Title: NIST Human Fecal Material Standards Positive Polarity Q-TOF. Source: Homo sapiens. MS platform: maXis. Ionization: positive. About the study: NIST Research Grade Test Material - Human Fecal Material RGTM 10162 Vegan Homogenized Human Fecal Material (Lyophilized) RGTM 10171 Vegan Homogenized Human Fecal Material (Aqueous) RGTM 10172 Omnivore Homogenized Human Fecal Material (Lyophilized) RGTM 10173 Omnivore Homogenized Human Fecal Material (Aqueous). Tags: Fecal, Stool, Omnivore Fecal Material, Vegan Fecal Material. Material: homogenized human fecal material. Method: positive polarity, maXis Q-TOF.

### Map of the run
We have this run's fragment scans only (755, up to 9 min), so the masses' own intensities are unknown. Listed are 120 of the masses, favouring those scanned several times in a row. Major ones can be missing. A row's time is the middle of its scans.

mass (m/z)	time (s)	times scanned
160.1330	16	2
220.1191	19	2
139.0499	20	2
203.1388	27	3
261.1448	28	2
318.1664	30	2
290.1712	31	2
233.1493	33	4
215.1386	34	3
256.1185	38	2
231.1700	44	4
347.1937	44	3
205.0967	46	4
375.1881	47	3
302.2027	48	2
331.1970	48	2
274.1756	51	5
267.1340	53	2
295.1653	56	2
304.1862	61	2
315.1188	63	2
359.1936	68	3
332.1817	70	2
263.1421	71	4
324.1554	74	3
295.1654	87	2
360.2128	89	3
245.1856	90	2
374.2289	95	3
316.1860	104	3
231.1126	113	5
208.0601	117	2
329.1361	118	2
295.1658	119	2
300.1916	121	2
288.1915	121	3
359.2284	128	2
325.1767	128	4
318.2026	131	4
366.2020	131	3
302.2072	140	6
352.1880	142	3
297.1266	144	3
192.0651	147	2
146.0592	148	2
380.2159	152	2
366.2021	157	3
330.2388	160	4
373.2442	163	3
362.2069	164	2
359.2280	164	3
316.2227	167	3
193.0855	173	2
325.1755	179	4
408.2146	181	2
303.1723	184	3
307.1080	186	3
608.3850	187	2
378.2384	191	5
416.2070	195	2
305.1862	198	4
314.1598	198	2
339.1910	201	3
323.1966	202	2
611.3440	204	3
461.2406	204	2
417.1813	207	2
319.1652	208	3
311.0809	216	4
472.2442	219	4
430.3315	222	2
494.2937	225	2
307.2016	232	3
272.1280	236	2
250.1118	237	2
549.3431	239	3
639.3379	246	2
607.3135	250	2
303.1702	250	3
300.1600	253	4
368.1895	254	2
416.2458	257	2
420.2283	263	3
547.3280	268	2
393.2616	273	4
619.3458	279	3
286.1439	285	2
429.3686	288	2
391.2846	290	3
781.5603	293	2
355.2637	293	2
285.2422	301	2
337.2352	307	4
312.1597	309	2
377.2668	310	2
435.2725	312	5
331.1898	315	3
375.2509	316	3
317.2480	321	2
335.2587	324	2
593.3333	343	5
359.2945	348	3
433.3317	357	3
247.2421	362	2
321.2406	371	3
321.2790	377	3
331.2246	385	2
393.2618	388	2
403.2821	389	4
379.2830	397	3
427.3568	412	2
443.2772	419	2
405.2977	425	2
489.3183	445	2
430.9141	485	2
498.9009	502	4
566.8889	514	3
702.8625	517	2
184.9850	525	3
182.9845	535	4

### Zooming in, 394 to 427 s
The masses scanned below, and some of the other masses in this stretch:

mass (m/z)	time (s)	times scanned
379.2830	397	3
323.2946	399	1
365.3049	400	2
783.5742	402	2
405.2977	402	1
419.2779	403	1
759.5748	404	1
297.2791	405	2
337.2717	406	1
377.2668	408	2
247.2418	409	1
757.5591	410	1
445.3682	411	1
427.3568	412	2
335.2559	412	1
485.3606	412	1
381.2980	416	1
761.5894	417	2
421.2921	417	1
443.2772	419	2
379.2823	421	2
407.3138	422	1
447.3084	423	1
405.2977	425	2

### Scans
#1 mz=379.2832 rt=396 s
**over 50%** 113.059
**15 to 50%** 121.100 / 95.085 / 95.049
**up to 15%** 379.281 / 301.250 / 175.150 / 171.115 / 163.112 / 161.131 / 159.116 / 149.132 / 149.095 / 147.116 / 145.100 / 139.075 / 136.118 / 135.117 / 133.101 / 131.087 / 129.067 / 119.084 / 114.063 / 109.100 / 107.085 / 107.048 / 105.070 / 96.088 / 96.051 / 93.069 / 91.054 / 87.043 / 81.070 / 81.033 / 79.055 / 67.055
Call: Likely formula C23H38O4 ([M+H]+, ion C23H39O4+). Confidence 0.70.
Peaks:
- 67.055 = C5H7+
- 79.055 = C6H7+
- 81.033 = C5H5O+
- 81.070 = C6H9+
- 87.043 = C4H7O2+
- 91.054 = C7H7+
- 93.069 = C7H9+
- 95.049 = C6H7O+
- 95.085 = C7H11+
- 105.070 = C8H9+
- 107.048 = C7H7O+
- 107.085 = C8H11+
- 109.100 = C8H13+
- 113.059 = C6H9O2+
- 119.084 = C9H11+
- 121.100 = C9H13+
- 133.101 = C10H13+
- 135.117 = C10H15+
- 139.075 = C8H11O2+
- 145.100 = C11H13+
- 147.116 = C11H15+
- 149.132 = C11H17+
- 159.116 = C12H15+
- 161.131 = C12H17+
- 171.115 = C13H15+
- 379.281 = precursor
Possible structures for C23H38O4 [M+H]+ (probability):
- 0.49 Persenone A, CCCCCC=CCC=CCCCCCC=CC(=O)CC(O)COC(C)=O
- 0.51 other

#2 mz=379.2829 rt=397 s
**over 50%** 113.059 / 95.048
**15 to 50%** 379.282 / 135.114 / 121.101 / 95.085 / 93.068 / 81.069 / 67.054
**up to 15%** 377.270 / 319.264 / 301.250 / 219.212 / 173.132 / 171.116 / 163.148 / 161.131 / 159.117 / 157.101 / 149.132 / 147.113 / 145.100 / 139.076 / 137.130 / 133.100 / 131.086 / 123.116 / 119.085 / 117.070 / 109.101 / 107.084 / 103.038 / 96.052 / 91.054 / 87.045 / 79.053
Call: Likely formula C23H38O4 ([M+H]+, ion C23H39O4+). Confidence 0.70.
Peaks:
- 67.054 = C5H7+
- 81.069 = C6H9+
- 91.054 = C7H7+
- 95.048 = C6H7O+
- 95.085 = C7H11+
- 103.038 = C4H7O3+
- 107.084 = C8H11+
- 109.101 = C8H13+
- 113.059 = C6H9O2+
- 117.070 = C9H9+
- 119.085 = C9H11+
- 121.101 = C9H13+
- 123.116 = C9H15+
- 131.086 = C10H11+
- 133.100 = C10H13+
- 139.076 = C8H11O2+
- 145.100 = C11H13+
- 149.132 = C11H17+
- 157.101 = C12H13+
- 159.117 = C12H15+
- 161.131 = C12H17+
- 163.148 = C12H19+
- 171.116 = C13H15+
- 173.132 = C13H17+
- 301.250 = C21H33O+ (C2H6O3 lost)
- 379.282 = precursor
Possible structures for C23H38O4 [M+H]+ (probability):
- 0.49 Persenone A, CCCCCC=CCC=CCCCCCC=CC(=O)CC(O)COC(C)=O
- 0.51 other

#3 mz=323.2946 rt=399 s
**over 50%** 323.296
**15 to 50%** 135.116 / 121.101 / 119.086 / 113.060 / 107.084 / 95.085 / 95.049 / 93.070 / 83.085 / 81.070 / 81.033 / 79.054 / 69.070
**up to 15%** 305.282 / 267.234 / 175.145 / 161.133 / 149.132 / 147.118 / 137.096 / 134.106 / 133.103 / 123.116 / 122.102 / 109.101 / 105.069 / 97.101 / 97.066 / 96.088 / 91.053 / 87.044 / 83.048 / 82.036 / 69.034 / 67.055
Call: Precursor loses H2O to 305.282. Fragments with one fitting formula: 149.132 C11H17+, 137.096 C9H13O+, 135.116 C10H15+, 123.116 C9H15+, 121.101 C9H13+, 119.086 C9H11+, 109.101 C8H13+, 105.069 C8H9+, 97.101 C7H13+, 95.085 C7H11+, 93.070 C7H9+, 91.053 C7H7+, 87.044 C4H7O2+, 83.085 C6H11+, 81.070 C6H9+, 79.054 C6H7+, 69.070 C5H9+, 69.034 C4H5O+, 67.055 C5H7+. Possible markers: 91.053 (benzyl or tropylium).

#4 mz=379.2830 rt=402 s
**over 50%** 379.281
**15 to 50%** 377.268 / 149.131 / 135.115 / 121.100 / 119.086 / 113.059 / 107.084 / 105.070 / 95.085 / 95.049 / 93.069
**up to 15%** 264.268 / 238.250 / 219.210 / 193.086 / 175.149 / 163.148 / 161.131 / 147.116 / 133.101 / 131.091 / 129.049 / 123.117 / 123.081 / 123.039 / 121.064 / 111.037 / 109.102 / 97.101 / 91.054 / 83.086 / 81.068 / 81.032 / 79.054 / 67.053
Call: Likely formula C21H40O4 ([M+Na]+, ion C21H40NaO4+). Confidence 0.74.
Peaks:
- 67.053 = C5H7+
- 79.054 = C6H7+
- 81.032 = C5H5O+
- 83.086 = C6H11+
- 91.054 = C7H7+
- 93.069 = C7H9+
- 95.049 = C6H7O+
- 95.085 = C7H11+
- 97.101 = C7H13+
- 105.070 = C8H9+
- 113.059 = C6H9O2+
- 121.064 = C8H9O+
- 121.100 = C9H13+
- 123.117 = C9H15+
- 133.101 = C10H13+
- 135.115 = C10H15+
- 147.116 = C11H15+
- 149.131 = C11H17+
- 161.131 = C12H17+
- 163.148 = C12H19+
- 219.210 = C16H27+
- 379.281 = precursor

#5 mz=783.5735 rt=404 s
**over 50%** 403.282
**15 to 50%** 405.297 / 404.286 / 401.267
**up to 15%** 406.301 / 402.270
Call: Tentative composition C46H80NaO8+. Confidence 0.60.

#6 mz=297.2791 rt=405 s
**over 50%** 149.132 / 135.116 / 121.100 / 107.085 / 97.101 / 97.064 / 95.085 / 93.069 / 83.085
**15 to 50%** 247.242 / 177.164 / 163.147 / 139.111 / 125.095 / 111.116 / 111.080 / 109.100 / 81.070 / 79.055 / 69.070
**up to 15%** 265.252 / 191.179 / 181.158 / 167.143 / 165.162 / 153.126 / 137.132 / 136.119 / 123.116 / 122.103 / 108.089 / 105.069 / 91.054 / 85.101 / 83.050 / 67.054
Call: Likely formula C19H36O2 ([M+H]+, ion C19H37O2+). Confidence 0.83. Class: Fatty Acyls.
Peaks:
- 67.054 = C5H7+
- 69.070 = C5H9+
- 79.055 = C6H7+
- 81.070 = C6H9+
- 83.050 = C5H7O+
- 83.085 = C6H11+
- 85.101 = C6H13+
- 91.054 = C7H7+
- 93.069 = C7H9+
- 95.085 = C7H11+
- 97.064 = C6H9O+
- 97.101 = C7H13+
- 105.069 = C8H9+
- 107.085 = C8H11+
- 109.100 = C8H13+
- 111.080 = C7H11O+
- 111.116 = C8H15+
- 121.100 = C9H13+
- 123.116 = C9H15+
- 125.095 = C8H13O+
- 135.116 = C10H15+
- 137.132 = C10H17+
- 139.111 = C9H15O+
- 149.132 = C11H17+
- 153.126 = C10H17O+
- 163.147 = C12H19+
- 165.162 = C12H21+
- 167.143 = C11H19O+
- 181.158 = C12H21O+
- 247.242 = C18H31+
- 265.252 = C18H33O+ (CH4O lost)

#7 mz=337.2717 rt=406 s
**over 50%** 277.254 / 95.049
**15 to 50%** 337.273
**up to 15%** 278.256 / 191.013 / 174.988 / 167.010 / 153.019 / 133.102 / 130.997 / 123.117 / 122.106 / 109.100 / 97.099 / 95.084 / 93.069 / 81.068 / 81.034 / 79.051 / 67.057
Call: Fragments with one fitting formula: 93.069 C7H9+, 81.034 C5H5O+.

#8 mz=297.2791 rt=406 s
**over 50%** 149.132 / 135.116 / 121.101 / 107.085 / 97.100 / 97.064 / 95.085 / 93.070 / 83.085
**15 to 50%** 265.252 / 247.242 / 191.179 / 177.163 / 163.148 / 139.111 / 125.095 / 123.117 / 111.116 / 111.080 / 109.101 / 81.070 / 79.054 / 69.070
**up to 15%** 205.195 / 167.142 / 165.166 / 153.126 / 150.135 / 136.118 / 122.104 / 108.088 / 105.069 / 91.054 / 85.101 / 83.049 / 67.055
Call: Likely formula C19H36O2 ([M+H]+, ion C19H37O2+). Confidence 0.83.
Peaks:
- 67.055 = C5H7+
- 69.070 = C5H9+
- 79.054 = C6H7+
- 81.070 = C6H9+
- 83.049 = C5H7O+
- 83.085 = C6H11+
- 85.101 = C6H13+
- 91.054 = C7H7+
- 93.070 = C7H9+
- 95.085 = C7H11+
- 97.064 = C6H9O+
- 97.100 = C7H13+
- 105.069 = C8H9+
- 107.085 = C8H11+
- 109.101 = C8H13+
- 111.080 = C7H11O+
- 111.116 = C8H15+
- 121.101 = C9H13+
- 123.117 = C9H15+
- 125.095 = C8H13O+
- 135.116 = C10H15+
- 139.111 = C9H15O+
- 149.132 = C11H17+
- 153.126 = C10H17O+
- 163.148 = C12H19+
- 167.142 = C11H19O+
- 247.242 = C18H31+
- 265.252 = C18H33O+ (CH4O lost)

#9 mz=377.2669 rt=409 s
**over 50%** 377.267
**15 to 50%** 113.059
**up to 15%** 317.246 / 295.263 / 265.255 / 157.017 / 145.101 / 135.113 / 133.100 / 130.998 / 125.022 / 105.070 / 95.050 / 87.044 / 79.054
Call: Tentative composition C21H38NaO4+. Confidence 0.56.
Peaks:
- 79.054 = C6H7+
- 87.044 = C4H7O2+
- 95.050 = C6H7O+
- 105.070 = C8H9+
- 113.059 = C6H9O2+
- 125.022 = C6H5O3+
- 133.100 = C10H13+
- 145.101 = C11H13+
- 295.263 = C19H35O2+ (C2H3NaO2 lost)
- 377.267 = precursor
Possible structures for C21H38O4 [M+Na]+ (probability):
- 0.13 CCCCCCC=CCCCCCCCC(=O)CC(O)COC(C)=O (in silico)
- 0.87 other

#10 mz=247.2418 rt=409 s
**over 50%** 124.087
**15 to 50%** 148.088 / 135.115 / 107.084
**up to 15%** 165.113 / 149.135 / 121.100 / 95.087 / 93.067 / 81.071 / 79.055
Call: Ion formula C18H31+; adduct and structure open. A better scan would help confirm this. Much of the strong signal is not assigned to this ion.

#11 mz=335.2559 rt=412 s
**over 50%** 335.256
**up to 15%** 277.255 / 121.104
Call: Ion formula C19H36NaO3+; adduct and structure open. This ion alone may not settle the call.

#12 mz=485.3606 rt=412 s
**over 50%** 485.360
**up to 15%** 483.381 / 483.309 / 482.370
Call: Tentative composition C29H50NaO4+. This ion alone may not settle the call.

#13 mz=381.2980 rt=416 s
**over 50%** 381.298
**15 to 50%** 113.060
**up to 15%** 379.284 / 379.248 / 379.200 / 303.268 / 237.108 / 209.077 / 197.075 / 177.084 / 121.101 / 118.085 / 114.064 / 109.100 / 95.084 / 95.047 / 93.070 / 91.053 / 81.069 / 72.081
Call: Fragments with one fitting formula: 121.101 C9H13+, 118.085 C5H12NO2+, 113.060 C6H9O2+, 109.100 C8H13+, 93.070 C7H9+, 81.069 C6H9+, 72.081 C4H10N+.

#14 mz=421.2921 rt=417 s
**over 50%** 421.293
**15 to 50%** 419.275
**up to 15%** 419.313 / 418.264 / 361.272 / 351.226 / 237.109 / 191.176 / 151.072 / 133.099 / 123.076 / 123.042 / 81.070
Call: Precursor loses C2H4O2 to 361.272. Fragments with one fitting formula: 81.070 C6H9+.

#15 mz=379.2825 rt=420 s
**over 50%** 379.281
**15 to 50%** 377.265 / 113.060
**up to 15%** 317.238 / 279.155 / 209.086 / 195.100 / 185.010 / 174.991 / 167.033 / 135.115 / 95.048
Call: Fragments with one fitting formula: 113.060 C6H9O2+. Candidate ion formulas, none certain: C23H39O4+ 0.44.

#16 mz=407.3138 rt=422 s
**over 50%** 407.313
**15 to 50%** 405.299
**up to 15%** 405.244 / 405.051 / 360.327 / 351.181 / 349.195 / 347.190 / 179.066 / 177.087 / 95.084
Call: Candidate ion formulas, none certain: C25H43O4+ 0.23.

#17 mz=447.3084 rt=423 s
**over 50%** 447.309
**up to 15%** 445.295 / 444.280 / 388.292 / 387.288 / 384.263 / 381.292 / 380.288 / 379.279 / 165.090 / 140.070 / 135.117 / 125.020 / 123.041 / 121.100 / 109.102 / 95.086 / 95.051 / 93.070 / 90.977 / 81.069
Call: Precursor loses C2H4O2 to 387.288. Fragments with one fitting formula: 135.117 C10H15+, 95.086 C7H11+, 93.070 C7H9+, 81.069 C6H9+.

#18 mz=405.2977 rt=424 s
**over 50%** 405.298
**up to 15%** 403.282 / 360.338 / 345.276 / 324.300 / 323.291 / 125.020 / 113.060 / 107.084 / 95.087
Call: Precursor loses C2H4O2 to 345.276. Fragments with one fitting formula: 113.060 C6H9O2+. Candidate ion formulas, none certain: C25H41O4+ 0.26.

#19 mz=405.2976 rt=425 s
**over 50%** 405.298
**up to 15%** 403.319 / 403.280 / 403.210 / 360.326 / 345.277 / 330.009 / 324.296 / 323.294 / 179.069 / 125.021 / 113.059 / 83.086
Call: Precursor loses C2H4O2 to 345.277. Fragments with one fitting formula: 83.086 C6H11+.

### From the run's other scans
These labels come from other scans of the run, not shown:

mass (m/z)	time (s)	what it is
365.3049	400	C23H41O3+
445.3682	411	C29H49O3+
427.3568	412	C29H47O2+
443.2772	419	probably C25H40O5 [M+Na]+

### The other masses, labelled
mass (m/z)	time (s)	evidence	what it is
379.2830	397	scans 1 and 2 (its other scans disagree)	probably C23H38O4 [M+H]+
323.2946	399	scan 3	unknown
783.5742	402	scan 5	tentatively C46H80NaO8+
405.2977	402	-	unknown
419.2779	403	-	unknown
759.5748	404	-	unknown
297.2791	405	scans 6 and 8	probably C19H36O2 [M+H]+
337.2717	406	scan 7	unknown
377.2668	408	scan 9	tentatively C21H38NaO4+
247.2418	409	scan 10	probably C18H31+ (the spectrum may be mixed)
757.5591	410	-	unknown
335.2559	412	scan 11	probably C19H36NaO3+
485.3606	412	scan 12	tentatively C29H50NaO4+
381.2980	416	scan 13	unknown
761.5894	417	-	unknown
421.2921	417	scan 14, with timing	probably [M+H]+ of the molecule that gives 443.2772 (C25H40O5)
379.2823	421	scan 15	unknown
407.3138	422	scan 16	unknown
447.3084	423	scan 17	unknown
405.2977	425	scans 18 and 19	unknown

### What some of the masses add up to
- At 419 s, 2 masses probably come from one molecule, C25H40O5: 443.2772 [M+Na]+ and 421.2921 [M+H]+.